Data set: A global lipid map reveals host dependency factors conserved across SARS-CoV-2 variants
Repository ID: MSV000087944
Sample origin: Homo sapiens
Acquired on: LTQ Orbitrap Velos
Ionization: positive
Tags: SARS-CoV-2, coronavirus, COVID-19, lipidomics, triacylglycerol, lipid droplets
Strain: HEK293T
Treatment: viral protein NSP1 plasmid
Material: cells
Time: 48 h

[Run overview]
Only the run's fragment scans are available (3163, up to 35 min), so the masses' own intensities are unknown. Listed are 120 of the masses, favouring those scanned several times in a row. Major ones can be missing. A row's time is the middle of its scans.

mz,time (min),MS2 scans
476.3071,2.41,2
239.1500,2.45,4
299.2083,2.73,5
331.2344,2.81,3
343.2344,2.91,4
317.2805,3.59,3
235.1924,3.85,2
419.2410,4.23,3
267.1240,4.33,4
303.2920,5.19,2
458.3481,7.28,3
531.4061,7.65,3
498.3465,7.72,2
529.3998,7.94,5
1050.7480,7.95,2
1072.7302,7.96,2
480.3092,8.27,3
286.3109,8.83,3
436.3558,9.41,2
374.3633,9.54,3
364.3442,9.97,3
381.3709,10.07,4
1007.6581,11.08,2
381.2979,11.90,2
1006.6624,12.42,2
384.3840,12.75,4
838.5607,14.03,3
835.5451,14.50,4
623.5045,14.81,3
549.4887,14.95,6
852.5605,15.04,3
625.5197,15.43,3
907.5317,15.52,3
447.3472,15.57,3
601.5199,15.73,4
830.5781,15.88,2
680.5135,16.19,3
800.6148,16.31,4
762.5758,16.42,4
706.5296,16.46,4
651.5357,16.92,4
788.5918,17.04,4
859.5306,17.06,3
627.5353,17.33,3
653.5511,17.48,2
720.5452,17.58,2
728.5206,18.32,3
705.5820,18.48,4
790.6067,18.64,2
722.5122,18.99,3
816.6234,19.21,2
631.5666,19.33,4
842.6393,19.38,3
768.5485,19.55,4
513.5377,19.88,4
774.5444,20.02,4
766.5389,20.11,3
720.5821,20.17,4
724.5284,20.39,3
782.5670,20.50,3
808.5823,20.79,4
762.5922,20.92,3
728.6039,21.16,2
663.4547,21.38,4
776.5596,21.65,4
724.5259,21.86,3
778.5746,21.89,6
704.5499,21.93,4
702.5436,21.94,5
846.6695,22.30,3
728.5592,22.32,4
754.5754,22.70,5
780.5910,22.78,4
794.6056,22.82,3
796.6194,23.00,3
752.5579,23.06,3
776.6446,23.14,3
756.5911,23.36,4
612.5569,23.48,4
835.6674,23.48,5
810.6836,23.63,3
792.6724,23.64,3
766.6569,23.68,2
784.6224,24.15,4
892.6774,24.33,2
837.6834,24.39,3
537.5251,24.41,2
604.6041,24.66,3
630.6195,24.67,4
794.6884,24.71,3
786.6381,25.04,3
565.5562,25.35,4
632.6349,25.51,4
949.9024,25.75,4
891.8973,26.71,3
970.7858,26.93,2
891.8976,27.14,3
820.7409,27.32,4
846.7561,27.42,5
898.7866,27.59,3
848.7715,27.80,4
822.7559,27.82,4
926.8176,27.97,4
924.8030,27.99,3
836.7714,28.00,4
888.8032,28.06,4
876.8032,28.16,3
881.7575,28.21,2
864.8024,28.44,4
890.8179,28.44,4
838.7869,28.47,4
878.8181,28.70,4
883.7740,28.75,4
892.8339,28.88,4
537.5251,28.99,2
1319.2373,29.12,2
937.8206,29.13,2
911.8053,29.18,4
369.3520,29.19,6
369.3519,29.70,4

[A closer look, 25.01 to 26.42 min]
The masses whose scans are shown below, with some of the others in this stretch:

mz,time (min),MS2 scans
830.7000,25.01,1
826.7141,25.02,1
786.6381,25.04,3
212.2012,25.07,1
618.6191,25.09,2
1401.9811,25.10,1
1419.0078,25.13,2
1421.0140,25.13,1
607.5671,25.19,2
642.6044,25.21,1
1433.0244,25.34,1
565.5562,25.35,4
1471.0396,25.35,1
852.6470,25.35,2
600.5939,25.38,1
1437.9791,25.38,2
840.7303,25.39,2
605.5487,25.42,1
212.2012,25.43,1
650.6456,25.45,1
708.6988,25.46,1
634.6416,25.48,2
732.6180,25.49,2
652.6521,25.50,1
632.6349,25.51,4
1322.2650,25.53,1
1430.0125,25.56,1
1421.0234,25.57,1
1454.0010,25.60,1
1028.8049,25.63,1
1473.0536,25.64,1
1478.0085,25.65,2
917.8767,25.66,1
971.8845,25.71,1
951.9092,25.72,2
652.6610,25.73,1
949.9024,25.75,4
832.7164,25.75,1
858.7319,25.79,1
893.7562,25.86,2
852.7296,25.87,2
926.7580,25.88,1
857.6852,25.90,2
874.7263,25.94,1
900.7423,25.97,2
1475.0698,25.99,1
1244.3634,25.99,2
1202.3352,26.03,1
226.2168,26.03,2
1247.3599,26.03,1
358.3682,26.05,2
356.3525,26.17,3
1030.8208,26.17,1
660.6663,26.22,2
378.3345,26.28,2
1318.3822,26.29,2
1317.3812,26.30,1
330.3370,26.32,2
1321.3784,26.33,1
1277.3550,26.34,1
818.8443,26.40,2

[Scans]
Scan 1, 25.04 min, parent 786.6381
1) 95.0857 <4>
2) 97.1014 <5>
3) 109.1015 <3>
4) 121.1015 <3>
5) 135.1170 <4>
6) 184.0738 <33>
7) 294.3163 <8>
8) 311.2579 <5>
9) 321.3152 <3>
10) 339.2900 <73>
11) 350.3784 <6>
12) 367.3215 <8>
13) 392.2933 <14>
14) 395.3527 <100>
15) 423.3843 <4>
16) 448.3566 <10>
Tentatively the lipid PE O-40:2 (C45H88NO7P, [M+H]+). (p = 0.62).
Annotated peaks: 448.3566: C24H51NO4P+; 395.3527: C25H47O3+; 392.2933: C20H43NO4P+; 367.3215: C23H43O3+; 350.3784: C24H48N+; 339.2900: C21H39O3+; 311.2579: C19H35O3+; 294.3163: C20H40N+; 184.0738: C5H15NO4P+; 97.1014: C7H13+; 95.0857: C7H11+

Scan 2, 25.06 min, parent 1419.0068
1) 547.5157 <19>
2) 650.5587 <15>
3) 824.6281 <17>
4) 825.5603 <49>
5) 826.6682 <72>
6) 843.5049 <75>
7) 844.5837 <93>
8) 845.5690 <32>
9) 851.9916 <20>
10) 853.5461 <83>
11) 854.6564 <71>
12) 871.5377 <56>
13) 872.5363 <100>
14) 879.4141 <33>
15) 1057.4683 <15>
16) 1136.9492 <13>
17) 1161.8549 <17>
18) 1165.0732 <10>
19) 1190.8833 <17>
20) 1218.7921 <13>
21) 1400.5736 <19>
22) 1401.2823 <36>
Best ion formula, uncertain: C77H146NO17P2+. Some main peaks are unassigned, so the spectrum may be mixed.

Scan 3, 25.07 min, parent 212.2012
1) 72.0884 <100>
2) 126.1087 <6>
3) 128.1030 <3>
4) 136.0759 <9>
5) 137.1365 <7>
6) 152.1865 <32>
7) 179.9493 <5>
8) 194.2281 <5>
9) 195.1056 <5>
Best ion formula, uncertain: C13H26NO+. This scan alone may not settle the call. Some main peaks are unassigned, so the spectrum may be mixed.

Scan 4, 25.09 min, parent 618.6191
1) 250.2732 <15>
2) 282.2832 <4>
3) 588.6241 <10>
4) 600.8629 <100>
Reads as inorganic or metal-containing ion. (p = 0.80)

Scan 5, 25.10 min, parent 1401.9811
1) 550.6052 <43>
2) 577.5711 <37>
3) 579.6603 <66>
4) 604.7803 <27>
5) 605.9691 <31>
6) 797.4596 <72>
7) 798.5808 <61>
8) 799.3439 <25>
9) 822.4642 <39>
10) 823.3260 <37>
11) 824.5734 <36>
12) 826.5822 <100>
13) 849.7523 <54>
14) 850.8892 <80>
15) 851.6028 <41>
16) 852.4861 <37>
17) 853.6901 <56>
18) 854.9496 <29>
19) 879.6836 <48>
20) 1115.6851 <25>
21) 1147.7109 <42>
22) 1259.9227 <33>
Best ion formula, uncertain: C77H143O17P2+. Another ion of the same compound would help confirm this. Some main peaks are unassigned, so the spectrum may be mixed.

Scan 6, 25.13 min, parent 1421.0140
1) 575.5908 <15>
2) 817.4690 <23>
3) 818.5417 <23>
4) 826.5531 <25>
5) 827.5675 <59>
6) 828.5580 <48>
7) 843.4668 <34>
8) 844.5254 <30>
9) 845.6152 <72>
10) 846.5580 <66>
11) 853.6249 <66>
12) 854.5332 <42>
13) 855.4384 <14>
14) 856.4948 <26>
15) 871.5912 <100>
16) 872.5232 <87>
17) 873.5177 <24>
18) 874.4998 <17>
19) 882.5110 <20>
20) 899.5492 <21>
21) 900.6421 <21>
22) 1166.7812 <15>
Best ion formula, uncertain: C77H146NO17P2+. What was isolated is the M+2 isotope of that ion.

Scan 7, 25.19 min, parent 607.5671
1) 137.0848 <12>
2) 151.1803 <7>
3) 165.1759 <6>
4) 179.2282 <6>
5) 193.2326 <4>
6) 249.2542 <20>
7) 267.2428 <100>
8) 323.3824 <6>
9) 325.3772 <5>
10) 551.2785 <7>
The ion is C39H75O4+. This scan alone may not settle the call. Some main peaks are unassigned, so the spectrum may be mixed.

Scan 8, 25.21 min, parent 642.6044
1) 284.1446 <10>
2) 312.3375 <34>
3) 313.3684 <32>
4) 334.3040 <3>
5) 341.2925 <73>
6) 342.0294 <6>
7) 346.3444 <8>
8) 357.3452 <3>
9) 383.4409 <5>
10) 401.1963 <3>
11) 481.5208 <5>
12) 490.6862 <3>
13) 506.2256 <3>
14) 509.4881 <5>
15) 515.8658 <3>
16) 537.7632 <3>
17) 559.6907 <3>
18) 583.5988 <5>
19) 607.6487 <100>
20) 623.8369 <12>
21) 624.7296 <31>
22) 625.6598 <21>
Best ion formula, uncertain: C39H80NO5+.

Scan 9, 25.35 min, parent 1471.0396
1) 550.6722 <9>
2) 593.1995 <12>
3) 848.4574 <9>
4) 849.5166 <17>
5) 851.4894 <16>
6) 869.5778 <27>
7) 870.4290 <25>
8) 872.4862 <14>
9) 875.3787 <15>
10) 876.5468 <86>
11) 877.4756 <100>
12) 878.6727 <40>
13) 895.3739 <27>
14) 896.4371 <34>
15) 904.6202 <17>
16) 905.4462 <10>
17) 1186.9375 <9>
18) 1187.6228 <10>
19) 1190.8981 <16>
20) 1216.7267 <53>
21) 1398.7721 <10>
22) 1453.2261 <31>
Best ion formula, uncertain: C81H150NO17P2+. Some main peaks are unassigned, so the spectrum may be mixed.

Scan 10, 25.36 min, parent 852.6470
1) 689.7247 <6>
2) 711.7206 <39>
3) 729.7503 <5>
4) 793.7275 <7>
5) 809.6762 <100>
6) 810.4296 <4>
The ion is C47H92NNaO8P+. This scan alone may not settle the call.

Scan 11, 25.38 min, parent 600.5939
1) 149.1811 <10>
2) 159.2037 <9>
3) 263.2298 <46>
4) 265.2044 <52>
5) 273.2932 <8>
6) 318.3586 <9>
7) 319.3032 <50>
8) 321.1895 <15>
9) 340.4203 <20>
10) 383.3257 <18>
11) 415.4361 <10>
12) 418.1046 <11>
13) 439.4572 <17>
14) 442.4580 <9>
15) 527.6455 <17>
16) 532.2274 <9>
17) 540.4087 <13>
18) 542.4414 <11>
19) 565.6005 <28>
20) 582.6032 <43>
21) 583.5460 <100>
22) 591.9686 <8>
Best ion formula, uncertain: C37H78NO4+. This scan alone may not settle the call. Some main peaks are unassigned, so the spectrum may be mixed.

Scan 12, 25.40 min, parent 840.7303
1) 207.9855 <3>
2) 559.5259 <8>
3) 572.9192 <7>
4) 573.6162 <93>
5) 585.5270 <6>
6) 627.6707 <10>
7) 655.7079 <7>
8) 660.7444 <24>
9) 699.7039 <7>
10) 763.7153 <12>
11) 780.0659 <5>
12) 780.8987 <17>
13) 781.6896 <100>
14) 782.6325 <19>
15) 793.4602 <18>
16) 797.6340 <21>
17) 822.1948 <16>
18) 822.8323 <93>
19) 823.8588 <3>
Best ion formula, uncertain: C50H98NO8+.

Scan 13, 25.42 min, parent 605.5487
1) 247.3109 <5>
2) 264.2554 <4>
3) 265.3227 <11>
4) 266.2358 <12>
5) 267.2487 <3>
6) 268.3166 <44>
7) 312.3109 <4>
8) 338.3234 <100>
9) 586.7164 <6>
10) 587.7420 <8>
Best ion formula, uncertain: C37H74NaO4+. Another ion of the same compound would help confirm this.

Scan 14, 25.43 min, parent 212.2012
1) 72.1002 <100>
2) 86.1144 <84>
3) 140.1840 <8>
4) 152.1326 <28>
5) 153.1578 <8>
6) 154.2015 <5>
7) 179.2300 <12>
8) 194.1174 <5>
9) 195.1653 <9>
Best ion formula, uncertain: C13H26NO+. Some main peaks are unassigned, so the spectrum may be mixed.

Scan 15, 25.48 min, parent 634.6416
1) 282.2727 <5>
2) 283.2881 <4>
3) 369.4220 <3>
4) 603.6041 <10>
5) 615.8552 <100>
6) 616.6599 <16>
The ion is C42H82NO2+. What was isolated is the M+2 isotope of that ion.

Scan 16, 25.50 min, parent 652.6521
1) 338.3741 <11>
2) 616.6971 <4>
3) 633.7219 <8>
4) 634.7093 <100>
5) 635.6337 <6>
Best ion formula, uncertain: C42H84NO3+. What was isolated is the M+2 isotope of that ion.

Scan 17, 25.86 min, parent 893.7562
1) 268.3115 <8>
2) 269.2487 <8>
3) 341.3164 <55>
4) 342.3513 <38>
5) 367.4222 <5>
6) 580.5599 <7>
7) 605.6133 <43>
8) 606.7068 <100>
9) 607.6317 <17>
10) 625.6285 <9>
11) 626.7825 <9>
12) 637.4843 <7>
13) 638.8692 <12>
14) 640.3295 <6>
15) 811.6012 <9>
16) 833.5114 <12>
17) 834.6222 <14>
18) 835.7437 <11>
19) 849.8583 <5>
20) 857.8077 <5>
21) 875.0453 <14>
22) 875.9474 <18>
The ion is C53H101N2O8+. Another ion of the same compound would help confirm this.

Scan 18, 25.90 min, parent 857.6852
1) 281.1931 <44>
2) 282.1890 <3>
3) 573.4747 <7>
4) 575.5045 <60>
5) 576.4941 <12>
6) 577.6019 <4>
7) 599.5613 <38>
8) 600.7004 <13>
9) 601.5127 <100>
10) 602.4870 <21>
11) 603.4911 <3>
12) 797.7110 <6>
The ion is C51H94NaO8+. This scan alone may not settle the call.

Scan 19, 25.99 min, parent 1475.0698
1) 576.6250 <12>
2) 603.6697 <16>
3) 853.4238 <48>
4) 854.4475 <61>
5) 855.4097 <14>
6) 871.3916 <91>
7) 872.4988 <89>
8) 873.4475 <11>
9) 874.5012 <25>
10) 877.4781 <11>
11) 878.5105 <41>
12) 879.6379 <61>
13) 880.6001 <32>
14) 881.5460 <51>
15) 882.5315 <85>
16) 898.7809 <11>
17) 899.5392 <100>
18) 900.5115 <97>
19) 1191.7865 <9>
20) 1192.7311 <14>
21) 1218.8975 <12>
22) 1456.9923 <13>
Best ion formula, uncertain: C81H154NO17P2+. Some main peaks are unassigned, so the spectrum may be mixed.

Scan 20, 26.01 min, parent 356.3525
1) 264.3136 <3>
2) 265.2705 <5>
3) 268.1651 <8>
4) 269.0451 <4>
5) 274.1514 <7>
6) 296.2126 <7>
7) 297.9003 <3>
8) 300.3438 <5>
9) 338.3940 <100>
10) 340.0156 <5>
Best ion formula, uncertain: C22H46NO2+. Some main peaks are unassigned, so the spectrum may be mixed.

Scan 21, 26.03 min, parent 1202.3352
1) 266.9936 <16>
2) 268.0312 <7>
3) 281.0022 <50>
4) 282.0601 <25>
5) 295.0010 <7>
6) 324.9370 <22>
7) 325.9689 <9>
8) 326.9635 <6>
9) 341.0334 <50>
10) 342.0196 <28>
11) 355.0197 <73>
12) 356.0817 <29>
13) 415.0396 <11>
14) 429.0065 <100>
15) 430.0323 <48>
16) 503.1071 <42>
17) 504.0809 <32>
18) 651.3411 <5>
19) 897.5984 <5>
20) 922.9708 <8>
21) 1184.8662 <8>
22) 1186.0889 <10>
Reads as siloxane background ion. This scan alone may not settle the call. (p = 0.93)

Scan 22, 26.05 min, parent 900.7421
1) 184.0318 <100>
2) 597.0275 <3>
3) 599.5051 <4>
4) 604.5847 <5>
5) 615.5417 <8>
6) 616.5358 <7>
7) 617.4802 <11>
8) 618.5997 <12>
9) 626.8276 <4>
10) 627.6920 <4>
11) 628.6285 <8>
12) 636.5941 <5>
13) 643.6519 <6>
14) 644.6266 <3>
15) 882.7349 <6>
Best ion formula, uncertain: C52H103NO8P+. (p = 0.71). Class: Glycerophospholipids.
Annotated peaks: 882.7349: C52H101NO7P+ (loss of H2O); 636.5941: C40H78NO4+

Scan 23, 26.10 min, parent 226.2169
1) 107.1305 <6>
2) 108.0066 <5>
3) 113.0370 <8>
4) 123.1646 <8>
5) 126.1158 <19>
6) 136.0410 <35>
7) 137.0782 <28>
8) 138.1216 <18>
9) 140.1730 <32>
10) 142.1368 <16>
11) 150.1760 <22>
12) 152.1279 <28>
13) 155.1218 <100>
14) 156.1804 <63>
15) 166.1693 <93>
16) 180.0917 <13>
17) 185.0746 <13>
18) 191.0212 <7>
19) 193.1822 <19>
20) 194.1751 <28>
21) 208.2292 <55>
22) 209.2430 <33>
Best ion formula, uncertain: C14H28NO+. This scan alone may not settle the call. Some main peaks are unassigned, so the spectrum may be mixed.

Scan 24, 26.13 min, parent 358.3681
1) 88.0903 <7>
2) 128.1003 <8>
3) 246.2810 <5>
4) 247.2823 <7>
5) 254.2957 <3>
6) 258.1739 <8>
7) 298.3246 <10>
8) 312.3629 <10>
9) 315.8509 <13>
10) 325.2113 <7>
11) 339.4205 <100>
Best ion formula, uncertain: C22H48NO2+. Some main peaks are unassigned, so the spectrum may be mixed.

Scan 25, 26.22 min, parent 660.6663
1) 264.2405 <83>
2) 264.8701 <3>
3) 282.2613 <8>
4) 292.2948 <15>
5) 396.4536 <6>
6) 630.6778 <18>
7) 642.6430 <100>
Best ion formula, uncertain: C44H86NO2+. This scan alone may not settle the call. Some main peaks are unassigned, so the spectrum may be mixed.

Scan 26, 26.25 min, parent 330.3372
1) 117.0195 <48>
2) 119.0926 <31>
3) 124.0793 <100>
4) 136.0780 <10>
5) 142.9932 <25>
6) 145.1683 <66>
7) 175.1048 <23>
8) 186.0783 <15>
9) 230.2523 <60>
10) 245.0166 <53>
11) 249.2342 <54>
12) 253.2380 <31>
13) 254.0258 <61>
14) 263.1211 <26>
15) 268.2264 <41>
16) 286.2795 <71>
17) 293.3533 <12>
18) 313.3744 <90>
Best ion formula, uncertain: C20H44NO2+. Some main peaks are unassigned, so the spectrum may be mixed.

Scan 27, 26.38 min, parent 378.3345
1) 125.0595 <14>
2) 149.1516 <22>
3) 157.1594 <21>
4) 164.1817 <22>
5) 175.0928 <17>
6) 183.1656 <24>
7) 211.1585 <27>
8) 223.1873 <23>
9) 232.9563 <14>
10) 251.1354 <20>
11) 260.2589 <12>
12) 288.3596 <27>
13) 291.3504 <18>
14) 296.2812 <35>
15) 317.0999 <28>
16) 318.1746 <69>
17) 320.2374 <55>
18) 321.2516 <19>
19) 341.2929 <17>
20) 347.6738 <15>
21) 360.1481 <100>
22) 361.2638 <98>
The ion is C22H45NNaO2+. Another ion of the same compound would help confirm this. Some main peaks are unassigned, so the spectrum may be mixed.

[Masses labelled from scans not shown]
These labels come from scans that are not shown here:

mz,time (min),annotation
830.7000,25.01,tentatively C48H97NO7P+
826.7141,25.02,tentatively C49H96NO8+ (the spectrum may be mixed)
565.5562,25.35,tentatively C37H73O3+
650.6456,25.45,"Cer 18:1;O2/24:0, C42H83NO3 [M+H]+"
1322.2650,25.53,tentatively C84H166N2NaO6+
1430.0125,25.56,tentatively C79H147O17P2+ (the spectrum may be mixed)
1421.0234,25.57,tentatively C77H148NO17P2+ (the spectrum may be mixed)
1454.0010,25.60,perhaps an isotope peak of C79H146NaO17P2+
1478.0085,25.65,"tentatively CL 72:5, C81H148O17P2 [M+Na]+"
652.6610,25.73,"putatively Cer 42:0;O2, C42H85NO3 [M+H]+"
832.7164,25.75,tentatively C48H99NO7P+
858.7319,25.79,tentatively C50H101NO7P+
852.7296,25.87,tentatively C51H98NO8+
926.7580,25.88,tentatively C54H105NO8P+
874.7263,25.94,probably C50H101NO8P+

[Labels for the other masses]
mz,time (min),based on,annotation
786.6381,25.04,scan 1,"tentatively PE O-40:2, C45H88NO7P [M+H]+"
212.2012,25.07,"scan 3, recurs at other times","tentatively C13H26NO+ (the spectrum may be mixed) (perhaps background, or a peak's tail)"
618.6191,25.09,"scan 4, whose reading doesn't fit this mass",unassigned
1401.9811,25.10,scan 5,tentatively C77H143O17P2+ (the spectrum may be mixed)
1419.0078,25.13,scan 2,tentatively C77H146NO17P2+ (the spectrum may be mixed)
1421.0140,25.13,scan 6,perhaps an isotope peak of C77H146NO17P2+
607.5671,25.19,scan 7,probably C39H75O4+ (the spectrum may be mixed)
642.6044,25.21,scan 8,tentatively C39H80NO5+
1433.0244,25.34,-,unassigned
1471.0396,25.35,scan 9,tentatively C81H150NO17P2+ (the spectrum may be mixed)
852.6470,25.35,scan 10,probably C47H92NNaO8P+
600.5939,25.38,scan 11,tentatively C37H78NO4+ (the spectrum may be mixed)
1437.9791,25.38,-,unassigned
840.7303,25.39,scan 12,tentatively C50H98NO8+
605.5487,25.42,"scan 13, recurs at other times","tentatively C37H74NaO4+ (perhaps background, or a peak's tail)"
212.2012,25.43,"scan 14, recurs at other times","tentatively C13H26NO+ (the spectrum may be mixed) (perhaps background, or a peak's tail)"
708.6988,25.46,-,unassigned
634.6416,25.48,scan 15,perhaps an isotope peak of C42H82NO2+
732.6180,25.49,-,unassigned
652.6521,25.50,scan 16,perhaps an isotope peak of C42H84NO3+
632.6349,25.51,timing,probably [M+H-H2O]+ of the molecule that gives 650.6456 (Cer 18:1;O2/24:0)
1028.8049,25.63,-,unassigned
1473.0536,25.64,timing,probably [M+NH4]+ of the molecule that gives 1478.0085 (tentatively CL 72:5)
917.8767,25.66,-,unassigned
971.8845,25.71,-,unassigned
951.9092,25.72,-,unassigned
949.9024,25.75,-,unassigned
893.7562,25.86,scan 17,probably C53H101N2O8+
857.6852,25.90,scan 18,probably C51H94NaO8+
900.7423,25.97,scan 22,tentatively C52H103NO8P+
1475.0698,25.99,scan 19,tentatively C81H154NO17P2+ (the spectrum may be mixed)
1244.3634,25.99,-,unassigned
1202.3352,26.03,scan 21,probably a siloxane background ion
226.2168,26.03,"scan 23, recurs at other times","tentatively C14H28NO+ (the spectrum may be mixed) (perhaps background, or a peak's tail)"
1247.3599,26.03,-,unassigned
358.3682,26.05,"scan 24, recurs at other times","tentatively C22H48NO2+ (the spectrum may be mixed) (perhaps background, or a peak's tail)"
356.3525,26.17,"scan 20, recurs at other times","tentatively C22H46NO2+ (the spectrum may be mixed) (perhaps background, or a peak's tail)"
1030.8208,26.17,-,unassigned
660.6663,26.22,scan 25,tentatively C44H86NO2+ (the spectrum may be mixed)
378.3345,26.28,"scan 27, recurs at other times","probably C22H45NNaO2+ (the spectrum may be mixed) (perhaps background, or a peak's tail)"
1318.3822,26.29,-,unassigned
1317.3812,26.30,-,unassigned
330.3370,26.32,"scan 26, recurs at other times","tentatively C20H44NO2+ (the spectrum may be mixed) (perhaps background, or a peak's tail)"
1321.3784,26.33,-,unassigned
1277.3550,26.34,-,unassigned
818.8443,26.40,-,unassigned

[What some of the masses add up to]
- At 25.45 min, 2 masses probably come from one molecule, Cer 18:1;O2/24:0 (C42H83NO3): 650.6456 [M+H]+ and 632.6349 [M+H-H2O]+.
- At 25.65 min, 2 masses probably come from one molecule, tentatively CL 72:5 (C81H148O17P2): 1478.0085 [M+Na]+ and 1473.0536 [M+NH4]+.